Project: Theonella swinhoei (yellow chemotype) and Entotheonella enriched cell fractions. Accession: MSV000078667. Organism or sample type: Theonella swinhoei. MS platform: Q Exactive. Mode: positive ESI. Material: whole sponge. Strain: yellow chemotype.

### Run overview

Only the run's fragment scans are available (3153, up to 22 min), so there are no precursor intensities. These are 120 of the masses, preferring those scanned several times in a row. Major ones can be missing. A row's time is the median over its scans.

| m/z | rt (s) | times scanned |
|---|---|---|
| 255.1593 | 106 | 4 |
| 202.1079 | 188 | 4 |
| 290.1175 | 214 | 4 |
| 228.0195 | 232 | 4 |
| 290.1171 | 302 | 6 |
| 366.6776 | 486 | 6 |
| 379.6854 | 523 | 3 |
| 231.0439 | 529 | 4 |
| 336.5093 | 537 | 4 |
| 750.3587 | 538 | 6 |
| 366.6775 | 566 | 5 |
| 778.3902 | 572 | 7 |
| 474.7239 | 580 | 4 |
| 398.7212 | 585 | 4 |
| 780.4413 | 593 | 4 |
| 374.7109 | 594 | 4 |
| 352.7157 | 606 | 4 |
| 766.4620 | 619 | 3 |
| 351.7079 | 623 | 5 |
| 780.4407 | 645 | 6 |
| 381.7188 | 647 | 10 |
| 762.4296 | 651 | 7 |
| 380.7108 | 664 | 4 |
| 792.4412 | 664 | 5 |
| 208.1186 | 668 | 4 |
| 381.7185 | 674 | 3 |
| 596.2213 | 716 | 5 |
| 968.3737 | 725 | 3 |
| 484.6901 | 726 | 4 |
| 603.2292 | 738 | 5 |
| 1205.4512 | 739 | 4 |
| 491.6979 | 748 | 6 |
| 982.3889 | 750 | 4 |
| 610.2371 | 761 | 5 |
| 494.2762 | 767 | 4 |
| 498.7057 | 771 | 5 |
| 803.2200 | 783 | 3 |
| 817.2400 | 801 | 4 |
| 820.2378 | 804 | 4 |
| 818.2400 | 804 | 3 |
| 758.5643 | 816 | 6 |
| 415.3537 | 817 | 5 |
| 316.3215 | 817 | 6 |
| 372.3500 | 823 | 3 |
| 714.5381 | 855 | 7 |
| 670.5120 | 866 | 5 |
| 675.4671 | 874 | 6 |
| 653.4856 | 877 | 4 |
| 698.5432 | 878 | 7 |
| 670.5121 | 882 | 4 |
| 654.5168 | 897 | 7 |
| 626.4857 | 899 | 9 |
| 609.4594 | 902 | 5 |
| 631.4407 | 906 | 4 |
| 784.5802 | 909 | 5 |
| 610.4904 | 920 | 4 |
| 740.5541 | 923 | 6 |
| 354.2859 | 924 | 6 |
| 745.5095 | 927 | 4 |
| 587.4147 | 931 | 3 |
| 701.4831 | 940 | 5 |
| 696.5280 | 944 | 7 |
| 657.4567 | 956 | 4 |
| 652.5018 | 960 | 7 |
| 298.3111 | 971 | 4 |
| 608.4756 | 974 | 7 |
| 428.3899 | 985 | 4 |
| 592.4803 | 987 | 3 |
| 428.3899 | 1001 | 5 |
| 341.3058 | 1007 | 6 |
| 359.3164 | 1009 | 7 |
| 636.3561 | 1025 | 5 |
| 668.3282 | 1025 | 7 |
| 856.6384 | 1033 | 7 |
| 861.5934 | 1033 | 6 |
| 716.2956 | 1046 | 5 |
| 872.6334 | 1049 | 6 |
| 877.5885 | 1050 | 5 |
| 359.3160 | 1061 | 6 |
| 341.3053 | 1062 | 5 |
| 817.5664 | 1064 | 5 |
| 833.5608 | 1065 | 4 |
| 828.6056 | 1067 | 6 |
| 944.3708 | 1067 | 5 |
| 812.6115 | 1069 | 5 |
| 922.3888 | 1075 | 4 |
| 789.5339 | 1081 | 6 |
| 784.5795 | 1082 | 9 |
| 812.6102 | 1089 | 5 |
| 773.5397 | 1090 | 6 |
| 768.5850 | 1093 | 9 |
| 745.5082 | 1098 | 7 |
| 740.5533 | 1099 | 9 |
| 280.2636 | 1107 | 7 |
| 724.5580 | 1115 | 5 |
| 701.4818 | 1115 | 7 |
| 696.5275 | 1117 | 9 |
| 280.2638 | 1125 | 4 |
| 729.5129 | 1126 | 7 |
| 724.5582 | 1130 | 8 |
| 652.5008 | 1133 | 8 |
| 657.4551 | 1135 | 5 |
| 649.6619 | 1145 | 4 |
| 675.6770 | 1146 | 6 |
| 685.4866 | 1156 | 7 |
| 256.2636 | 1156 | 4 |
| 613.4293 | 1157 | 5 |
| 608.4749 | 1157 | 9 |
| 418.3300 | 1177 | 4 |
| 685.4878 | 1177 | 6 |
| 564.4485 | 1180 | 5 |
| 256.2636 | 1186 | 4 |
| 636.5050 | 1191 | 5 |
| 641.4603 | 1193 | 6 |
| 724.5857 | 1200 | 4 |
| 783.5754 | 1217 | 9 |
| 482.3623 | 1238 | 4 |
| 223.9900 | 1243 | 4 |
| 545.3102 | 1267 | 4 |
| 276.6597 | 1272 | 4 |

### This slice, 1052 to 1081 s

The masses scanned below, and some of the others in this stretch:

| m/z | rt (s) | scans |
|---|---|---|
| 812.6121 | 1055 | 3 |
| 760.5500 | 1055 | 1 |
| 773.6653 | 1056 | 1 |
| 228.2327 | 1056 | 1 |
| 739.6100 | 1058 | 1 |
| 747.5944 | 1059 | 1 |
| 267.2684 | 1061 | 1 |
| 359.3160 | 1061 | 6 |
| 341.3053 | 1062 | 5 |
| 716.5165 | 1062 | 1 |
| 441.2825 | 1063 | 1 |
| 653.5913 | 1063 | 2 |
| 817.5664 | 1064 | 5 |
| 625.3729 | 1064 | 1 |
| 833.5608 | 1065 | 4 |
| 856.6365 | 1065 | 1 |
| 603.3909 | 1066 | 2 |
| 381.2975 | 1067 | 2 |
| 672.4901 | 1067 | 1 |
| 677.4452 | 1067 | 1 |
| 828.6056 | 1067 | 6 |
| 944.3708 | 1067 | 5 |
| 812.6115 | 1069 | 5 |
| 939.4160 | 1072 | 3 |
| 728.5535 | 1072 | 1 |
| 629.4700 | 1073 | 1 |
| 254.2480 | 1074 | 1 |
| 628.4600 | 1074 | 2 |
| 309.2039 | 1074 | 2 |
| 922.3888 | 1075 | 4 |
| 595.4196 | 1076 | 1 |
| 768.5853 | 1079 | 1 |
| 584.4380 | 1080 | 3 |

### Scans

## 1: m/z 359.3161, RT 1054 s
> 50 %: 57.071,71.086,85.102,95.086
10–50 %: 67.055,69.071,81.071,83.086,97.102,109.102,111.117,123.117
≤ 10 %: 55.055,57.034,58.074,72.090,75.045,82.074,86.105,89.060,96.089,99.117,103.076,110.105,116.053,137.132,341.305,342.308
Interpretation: Lipid MG 18:0 (C21H42O4, [M+H]+), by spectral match. The spectrum gives chain length, not branching or attachment site. (monoacylglycerol).
Annotated peaks:
55.055 = C4H7+
57.034 = C3H5O+
57.071 = C4H9+
67.055 = C5H7+
69.071 = C5H9+
71.086 = C5H11+
75.045 = C3H7O2+
81.071 = C6H9+
83.086 = C6H11+
85.102 = C6H13+
95.086 = C7H11+
97.102 = C7H13+
99.117 = C7H15+
103.076 = C5H11O2+
109.102 = C8H13+
111.117 = C8H15+
123.117 = C9H15+
137.132 = C10H17+

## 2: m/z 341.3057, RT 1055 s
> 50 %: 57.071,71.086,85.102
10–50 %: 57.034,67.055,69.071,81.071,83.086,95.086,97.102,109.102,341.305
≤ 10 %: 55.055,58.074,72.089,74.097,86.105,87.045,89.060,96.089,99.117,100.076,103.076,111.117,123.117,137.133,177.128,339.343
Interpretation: Comes out with scan 1, and the two masses fit one molecule, C21H42O4, as [M+H]+ there and [M+H-H2O]+ here. That would make the ion C21H41O3+.
Annotated peaks:
55.055 = C4H7+
57.034 = C3H5O+
57.071 = C4H9+
67.055 = C5H7+
69.071 = C5H9+
71.086 = C5H11+
81.071 = C6H9+
83.086 = C6H11+
85.102 = C6H13+
95.086 = C7H11+
97.102 = C7H13+
103.076 = C5H11O2+
109.102 = C8H13+
111.117 = C8H15+
123.117 = C9H15+
341.305 = C21H41O3+ (precursor)

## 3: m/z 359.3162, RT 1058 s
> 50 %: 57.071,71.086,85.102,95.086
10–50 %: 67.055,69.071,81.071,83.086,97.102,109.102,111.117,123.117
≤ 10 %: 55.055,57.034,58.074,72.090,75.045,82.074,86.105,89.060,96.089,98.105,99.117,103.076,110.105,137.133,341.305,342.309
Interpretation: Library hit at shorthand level: MG 18:0 | C21H42O4 | [M+H]+. (monoacylglycerol).
Annotated peaks:
55.055 = C4H7+
57.034 = C3H5O+
57.071 = C4H9+
67.055 = C5H7+
69.071 = C5H9+
71.086 = C5H11+
75.045 = C3H7O2+
81.071 = C6H9+
83.086 = C6H11+
85.102 = C6H13+
95.086 = C7H11+
97.102 = C7H13+
99.117 = C7H15+
103.076 = C5H11O2+
109.102 = C8H13+
111.117 = C8H15+
123.117 = C9H15+
137.133 = C10H17+
341.305 = C21H41O3+ (loss of H2O)

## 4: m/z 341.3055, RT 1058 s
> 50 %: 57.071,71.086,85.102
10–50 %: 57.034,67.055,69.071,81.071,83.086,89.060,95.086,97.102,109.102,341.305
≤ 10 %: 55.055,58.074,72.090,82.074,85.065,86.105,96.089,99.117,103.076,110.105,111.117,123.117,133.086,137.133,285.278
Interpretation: Elutes with scan 1, and together they fit one molecule, C21H42O4, as [M+H]+ there and [M+H-H2O]+ here. The ion is then C21H41O3+.
Annotated peaks:
55.055 = C4H7+
57.034 = C3H5O+
57.071 = C4H9+
67.055 = C5H7+
69.071 = C5H9+
71.086 = C5H11+
81.071 = C6H9+
83.086 = C6H11+
85.102 = C6H13+
95.086 = C7H11+
97.102 = C7H13+
103.076 = C5H11O2+
109.102 = C8H13+
111.117 = C8H15+
123.117 = C9H15+
341.305 = C21H41O3+ (precursor)

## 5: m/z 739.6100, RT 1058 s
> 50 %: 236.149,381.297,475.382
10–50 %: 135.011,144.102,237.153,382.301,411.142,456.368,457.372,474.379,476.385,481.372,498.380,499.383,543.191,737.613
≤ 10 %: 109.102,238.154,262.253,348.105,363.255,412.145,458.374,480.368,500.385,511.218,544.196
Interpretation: Best ion formula, uncertain: C42H84NaO8+. This ion alone may not settle the call. Much of the strong signal is not assigned to this ion.

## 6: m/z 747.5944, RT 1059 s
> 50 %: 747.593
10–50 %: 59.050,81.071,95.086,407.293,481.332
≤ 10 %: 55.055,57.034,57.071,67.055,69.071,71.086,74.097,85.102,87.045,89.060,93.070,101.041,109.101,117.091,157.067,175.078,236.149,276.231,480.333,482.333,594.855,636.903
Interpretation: Best ion formula, uncertain: C49H79O5+. (p = 0.81).
Annotated peaks:
55.055 = C4H7+
57.034 = C3H5O+
57.071 = C4H9+
59.050 = C3H7O+
67.055 = C5H7+
69.071 = C5H9+
71.086 = C5H11+
81.071 = C6H9+
85.102 = C6H13+
87.045 = C4H7O2+
93.070 = C7H9+
95.086 = C7H11+
109.101 = C8H13+
117.091 = C6H13O2+
481.332 = C31H45O4+
747.593 = C49H79O5+ (precursor)

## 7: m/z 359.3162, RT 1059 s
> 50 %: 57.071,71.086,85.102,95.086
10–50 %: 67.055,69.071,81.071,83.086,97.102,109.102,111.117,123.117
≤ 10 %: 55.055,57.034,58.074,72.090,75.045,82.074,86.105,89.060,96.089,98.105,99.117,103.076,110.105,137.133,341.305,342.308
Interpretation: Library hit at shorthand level: MG 18:0 | C21H42O4 | [M+H]+. Belongs to monoacylglycerol.
Annotated peaks:
55.055 = C4H7+
57.034 = C3H5O+
57.071 = C4H9+
67.055 = C5H7+
69.071 = C5H9+
71.086 = C5H11+
75.045 = C3H7O2+
81.071 = C6H9+
83.086 = C6H11+
85.102 = C6H13+
95.086 = C7H11+
97.102 = C7H13+
99.117 = C7H15+
103.076 = C5H11O2+
109.102 = C8H13+
111.117 = C8H15+
123.117 = C9H15+
137.133 = C10H17+
341.305 = C21H41O3+ (loss of H2O)

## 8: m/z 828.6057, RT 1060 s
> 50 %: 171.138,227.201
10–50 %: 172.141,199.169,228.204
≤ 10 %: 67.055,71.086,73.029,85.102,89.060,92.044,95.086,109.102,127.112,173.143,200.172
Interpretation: [M+NH4]+ of C42H82O14; probably CCCCCCCCCCCC(=O)OCCOCCOCCOCCOCCOCCOCCOCCOCCOCCOCCOC(=O)CCCCCCC or a near isomer. (p = 0.75). Likely class: Glycerolipids.
Annotated peaks:
171.138 = C10H19O2+
199.169 = C12H23O2+
227.201 = C14H27O2+

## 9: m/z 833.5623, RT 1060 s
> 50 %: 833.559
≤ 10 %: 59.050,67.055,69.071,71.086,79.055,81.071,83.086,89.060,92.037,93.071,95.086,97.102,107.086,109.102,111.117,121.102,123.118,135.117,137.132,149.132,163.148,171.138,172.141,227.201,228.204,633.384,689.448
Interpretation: Comes out with scan 8, and together they fit one molecule, C42H82O14, as [M+NH4]+ there and [M+Na]+ here. [M+Na]+ of C42H82O14; probably CCCCCCCCCCCC(=O)OCCOCCOCCOCCOCCOCCOCCOCCOCCOCCOCCOC(=O)CCCCCCC or a near isomer. This ion alone may not settle the call. (p = 0.70).
Annotated peaks:
59.050 = C3H7O+
67.055 = C5H7+
69.071 = C5H9+
71.086 = C5H11+
79.055 = C6H7+
81.071 = C6H9+
83.086 = C6H11+
89.060 = C4H9O2+
93.071 = C7H9+
95.086 = C7H11+
97.102 = C7H13+
107.086 = C8H11+
109.102 = C8H13+
111.117 = C8H15+
121.102 = C9H13+
123.118 = C9H15+
135.117 = C10H15+
137.132 = C10H17+
149.132 = C11H17+
163.148 = C12H19+
171.138 = C10H19O2+
227.201 = C14H27O2+
633.384 = C30H58NaO12+
689.448 = C34H66NaO12+
833.559 = C42H82NaO14+ (precursor)

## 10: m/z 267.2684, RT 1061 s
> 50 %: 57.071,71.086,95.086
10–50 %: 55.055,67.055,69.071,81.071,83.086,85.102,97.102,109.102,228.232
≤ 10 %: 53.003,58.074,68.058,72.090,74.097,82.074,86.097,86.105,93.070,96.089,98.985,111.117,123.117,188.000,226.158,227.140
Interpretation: Ion formula C18H35O+; adduct and structure open. (p = 1.00). Likely class: Fatty Acyls.
Annotated peaks:
55.055 = C4H7+
57.071 = C4H9+
67.055 = C5H7+
69.071 = C5H9+
71.086 = C5H11+
81.071 = C6H9+
83.086 = C6H11+
85.102 = C6H13+
95.086 = C7H11+
97.102 = C7H13+
109.102 = C8H13+
111.117 = C8H15+
123.117 = C9H15+

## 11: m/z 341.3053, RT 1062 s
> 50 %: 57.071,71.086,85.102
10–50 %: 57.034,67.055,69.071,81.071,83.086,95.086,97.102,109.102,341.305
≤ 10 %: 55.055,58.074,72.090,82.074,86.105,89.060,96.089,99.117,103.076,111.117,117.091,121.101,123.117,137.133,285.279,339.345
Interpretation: Appears at about the same time as scan 1, and together they fit one molecule, C21H42O4, as [M+H]+ there and [M+H-H2O]+ here. So this ion is probably C21H41O3+.
Annotated peaks:
55.055 = C4H7+
57.034 = C3H5O+
57.071 = C4H9+
67.055 = C5H7+
69.071 = C5H9+
71.086 = C5H11+
81.071 = C6H9+
83.086 = C6H11+
85.102 = C6H13+
95.086 = C7H11+
97.102 = C7H13+
103.076 = C5H11O2+
109.102 = C8H13+
111.117 = C8H15+
123.117 = C9H15+
341.305 = C21H41O3+ (precursor)

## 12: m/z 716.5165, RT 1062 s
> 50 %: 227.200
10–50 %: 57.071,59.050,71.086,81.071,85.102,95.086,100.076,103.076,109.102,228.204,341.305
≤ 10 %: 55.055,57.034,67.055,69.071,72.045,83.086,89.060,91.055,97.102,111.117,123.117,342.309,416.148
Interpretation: Likely formula C35H70O13 ([M+NH4]+, ion C35H74NO13+). (p = 0.90).
Chance of each structure for C35H70O13 [M+NH4]+:
CCCCCCCCCCCC(=O)OCCOCCOCCOCCOCCOCCOCCOCCOCCOCCOCCOC 60%
other 40%
Annotated peaks:
57.071 = C4H9+
59.050 = C3H7O+
69.071 = C5H9+
71.086 = C5H11+
81.071 = C6H9+
83.086 = C6H11+
85.102 = C6H13+
89.060 = C4H9O2+
95.086 = C7H11+
97.102 = C7H13+
103.076 = C5H11O2+
109.102 = C8H13+
123.117 = C9H15+
227.200 = C14H27O2+

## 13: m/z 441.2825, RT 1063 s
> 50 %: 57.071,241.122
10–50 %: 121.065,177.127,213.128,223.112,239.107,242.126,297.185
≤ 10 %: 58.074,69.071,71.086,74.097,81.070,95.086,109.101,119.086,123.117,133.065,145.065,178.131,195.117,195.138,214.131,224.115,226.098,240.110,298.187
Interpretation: By mass alone: 121.065 C8H9O+, 119.086 C9H11+, 71.086 C5H11+, 57.071 C4H9+.

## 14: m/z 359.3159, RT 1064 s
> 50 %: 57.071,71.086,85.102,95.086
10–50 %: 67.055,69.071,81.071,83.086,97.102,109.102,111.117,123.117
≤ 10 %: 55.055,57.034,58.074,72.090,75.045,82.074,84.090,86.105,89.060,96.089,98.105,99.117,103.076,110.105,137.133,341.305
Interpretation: Lipid MG 18:0 (C21H42O4, [M+H]+), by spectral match. Compound class: monoacylglycerol.
Annotated peaks:
55.055 = C4H7+
57.034 = C3H5O+
57.071 = C4H9+
67.055 = C5H7+
69.071 = C5H9+
71.086 = C5H11+
75.045 = C3H7O2+
81.071 = C6H9+
83.086 = C6H11+
85.102 = C6H13+
95.086 = C7H11+
97.102 = C7H13+
99.117 = C7H15+
103.076 = C5H11O2+
109.102 = C8H13+
111.117 = C8H15+
123.117 = C9H15+
137.133 = C10H17+
341.305 = C21H41O3+ (loss of H2O)

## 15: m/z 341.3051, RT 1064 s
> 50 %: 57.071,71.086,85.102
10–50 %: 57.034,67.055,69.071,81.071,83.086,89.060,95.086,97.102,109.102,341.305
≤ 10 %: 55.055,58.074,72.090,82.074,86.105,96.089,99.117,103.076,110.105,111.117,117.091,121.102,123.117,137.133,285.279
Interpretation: Comes out with scan 1, and the two masses fit one molecule, C21H42O4, as [M+H]+ there and [M+H-H2O]+ here. [M+H-H2O]+ of MG 18:0, C21H42O4. (p = 0.92).
Annotated peaks:
55.055 = C4H7+
57.034 = C3H5O+
57.071 = C4H9+
67.055 = C5H7+
69.071 = C5H9+
71.086 = C5H11+
81.071 = C6H9+
83.086 = C6H11+
85.102 = C6H13+
95.086 = C7H11+
97.102 = C7H13+
103.076 = C5H11O2+
109.102 = C8H13+
111.117 = C8H15+
123.117 = C9H15+
341.305 = C21H41O3+ (precursor)

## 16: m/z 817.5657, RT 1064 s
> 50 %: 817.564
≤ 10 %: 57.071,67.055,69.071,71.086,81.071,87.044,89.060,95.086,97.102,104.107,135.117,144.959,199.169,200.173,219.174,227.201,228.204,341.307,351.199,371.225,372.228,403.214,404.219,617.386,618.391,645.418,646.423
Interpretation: [M+Na]+ of C42H82O13; probably CCCCCCCCCCCC(=O)OCCOCCOCCOCCOCCOCCOCCOCCOCCOCCOC(=O)CCCCCCCCC or a near isomer. (p = 0.71). Likely class: Glycerolipids. This ion alone may not settle the call.
Annotated peaks:
57.071 = C4H9+
67.055 = C5H7+
69.071 = C5H9+
71.086 = C5H11+
81.071 = C6H9+
87.044 = C4H7O2+
89.060 = C4H9O2+
95.086 = C7H11+
97.102 = C7H13+
135.117 = C10H15+
199.169 = C12H23O2+
219.174 = C15H23O+
227.201 = C14H27O2+
341.307 = C21H41O3+
403.214 = C23H31O6+
817.564 = C42H82NaO13+ (precursor)

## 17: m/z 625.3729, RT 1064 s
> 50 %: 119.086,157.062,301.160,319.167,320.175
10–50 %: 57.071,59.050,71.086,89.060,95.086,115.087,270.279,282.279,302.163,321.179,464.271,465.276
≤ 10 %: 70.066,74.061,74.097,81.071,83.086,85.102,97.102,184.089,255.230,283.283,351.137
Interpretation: By mass alone: 119.086 C9H11+, 115.087 C5H11N2O+, 97.102 C7H13+, 95.086 C7H11+, 89.060 C4H9O2+, 85.102 C6H13+, 83.086 C6H11+, 81.071 C6H9+, 74.097 C4H12N+, 74.061 C3H8NO+, 71.086 C5H11+, 70.066 C4H8N+, 59.050 C3H7O+.

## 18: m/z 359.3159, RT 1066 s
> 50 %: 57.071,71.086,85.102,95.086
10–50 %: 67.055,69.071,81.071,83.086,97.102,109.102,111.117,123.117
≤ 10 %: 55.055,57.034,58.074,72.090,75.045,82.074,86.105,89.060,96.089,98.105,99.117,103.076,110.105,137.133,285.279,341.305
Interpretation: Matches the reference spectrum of MG 18:0: C21H42O4, ion [M+H]+. (monoacylglycerol).
Annotated peaks:
55.055 = C4H7+
57.034 = C3H5O+
57.071 = C4H9+
67.055 = C5H7+
69.071 = C5H9+
71.086 = C5H11+
75.045 = C3H7O2+
81.071 = C6H9+
83.086 = C6H11+
85.102 = C6H13+
95.086 = C7H11+
97.102 = C7H13+
99.117 = C7H15+
103.076 = C5H11O2+
109.102 = C8H13+
111.117 = C8H15+
123.117 = C9H15+
137.133 = C10H17+
285.279 = C18H37O2+ (loss of C3H6O2)
341.305 = C21H41O3+ (loss of H2O)

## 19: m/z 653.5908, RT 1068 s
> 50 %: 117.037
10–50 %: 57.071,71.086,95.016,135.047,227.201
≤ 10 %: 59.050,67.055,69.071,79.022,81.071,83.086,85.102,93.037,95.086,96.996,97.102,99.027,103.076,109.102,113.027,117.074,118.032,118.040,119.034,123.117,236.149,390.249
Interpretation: By mass alone: 109.102 C8H13+, 95.086 C7H11+, 85.102 C6H13+, 81.071 C6H9+, 71.086 C5H11+, 57.071 C4H9+.

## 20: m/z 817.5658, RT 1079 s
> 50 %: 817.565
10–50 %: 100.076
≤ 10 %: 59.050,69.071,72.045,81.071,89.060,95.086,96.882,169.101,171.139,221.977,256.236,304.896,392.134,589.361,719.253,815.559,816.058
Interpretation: Ion formula C42H82NaO13+; adduct and structure open. This ion alone may not settle the call.

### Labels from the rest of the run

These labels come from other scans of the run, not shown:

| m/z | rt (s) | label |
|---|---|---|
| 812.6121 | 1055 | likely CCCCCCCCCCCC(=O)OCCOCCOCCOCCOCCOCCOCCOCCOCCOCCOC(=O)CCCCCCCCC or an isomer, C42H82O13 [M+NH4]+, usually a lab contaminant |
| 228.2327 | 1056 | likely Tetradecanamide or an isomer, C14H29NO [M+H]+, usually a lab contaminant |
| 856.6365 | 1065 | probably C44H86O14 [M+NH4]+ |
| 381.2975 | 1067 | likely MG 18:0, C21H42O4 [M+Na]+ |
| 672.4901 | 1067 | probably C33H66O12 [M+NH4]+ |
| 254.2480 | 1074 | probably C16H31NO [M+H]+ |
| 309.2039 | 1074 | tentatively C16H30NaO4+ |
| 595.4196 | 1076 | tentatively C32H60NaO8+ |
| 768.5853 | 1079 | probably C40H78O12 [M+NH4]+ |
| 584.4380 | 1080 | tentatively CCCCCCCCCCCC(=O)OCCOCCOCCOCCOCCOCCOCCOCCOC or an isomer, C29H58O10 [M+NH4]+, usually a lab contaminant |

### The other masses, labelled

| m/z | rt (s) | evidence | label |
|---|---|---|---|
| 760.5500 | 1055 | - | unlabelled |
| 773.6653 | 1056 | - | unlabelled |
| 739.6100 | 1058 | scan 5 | tentatively C42H84NaO8+ (the spectrum may be mixed) |
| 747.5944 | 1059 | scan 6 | tentatively C49H79O5+ |
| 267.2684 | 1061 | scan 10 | C18H35O+ |
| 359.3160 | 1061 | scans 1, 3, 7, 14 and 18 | putatively MG 18:0, C21H42O4 [M+H]+ |
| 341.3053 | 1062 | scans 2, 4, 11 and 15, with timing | probably [M+H-H2O]+ of the molecule that gives 359.3160 (putatively MG 18:0) |
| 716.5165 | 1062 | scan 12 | probably C35H70O13 [M+NH4]+ |
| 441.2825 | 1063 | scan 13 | unlabelled |
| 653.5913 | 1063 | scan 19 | unlabelled |
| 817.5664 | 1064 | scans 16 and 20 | likely CCCCCCCCCCCC(=O)OCCOCCOCCOCCOCCOCCOCCOCCOCCOCCOC(=O)CCCCCCCCC or an isomer, C42H82O13 [M+Na]+, usually a lab contaminant |
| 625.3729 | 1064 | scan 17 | unlabelled |
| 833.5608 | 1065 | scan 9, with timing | probably [M+Na]+ of the molecule that gives 828.6056 (C42H82O14), usually a lab contaminant |
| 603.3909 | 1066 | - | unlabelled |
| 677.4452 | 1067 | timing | probably [M+Na]+ of the molecule that gives 672.4901 (C33H66O12) |
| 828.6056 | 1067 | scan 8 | likely CCCCCCCCCCCC(=O)OCCOCCOCCOCCOCCOCCOCCOCCOCCOCCOCCOC(=O)CCCCCCC or an isomer, C42H82O14 [M+NH4]+, usually a lab contaminant |
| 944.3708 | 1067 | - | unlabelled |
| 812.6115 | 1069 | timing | probably [M+NH4]+ of the molecule that gives 817.5664 (C42H82O13), usually a lab contaminant |
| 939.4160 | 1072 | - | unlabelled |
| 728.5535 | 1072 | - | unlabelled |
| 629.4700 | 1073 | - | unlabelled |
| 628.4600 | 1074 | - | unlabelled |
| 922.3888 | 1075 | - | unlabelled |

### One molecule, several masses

- At 1061 s, 2 masses probably come from one molecule, putatively MG 18:0 (C21H42O4): 359.3160 [M+H]+ and 341.3053 [M+H-H2O]+.
- At 1064 s, 2 masses probably come from one molecule, likely CCCCCCCCCCCC(=O)OCCOCCOCCOCCOCCOCCOCCOCCOCCOCCOC(=O)CCCCCCCCC or an isomer (C42H82O13), usually a lab contaminant: 817.5664 [M+Na]+ and 812.6115 [M+NH4]+.
- At 1067 s, 2 masses probably come from one molecule, C33H66O12: 672.4901 [M+NH4]+ and 677.4452 [M+Na]+.
- At 1067 s, 2 masses probably come from one molecule, likely CCCCCCCCCCCC(=O)OCCOCCOCCOCCOCCOCCOCCOCCOCCOCCOCCOC(=O)CCCCCCC or an isomer (C42H82O14), usually a lab contaminant: 828.6056 [M+NH4]+ and 833.5608 [M+Na]+.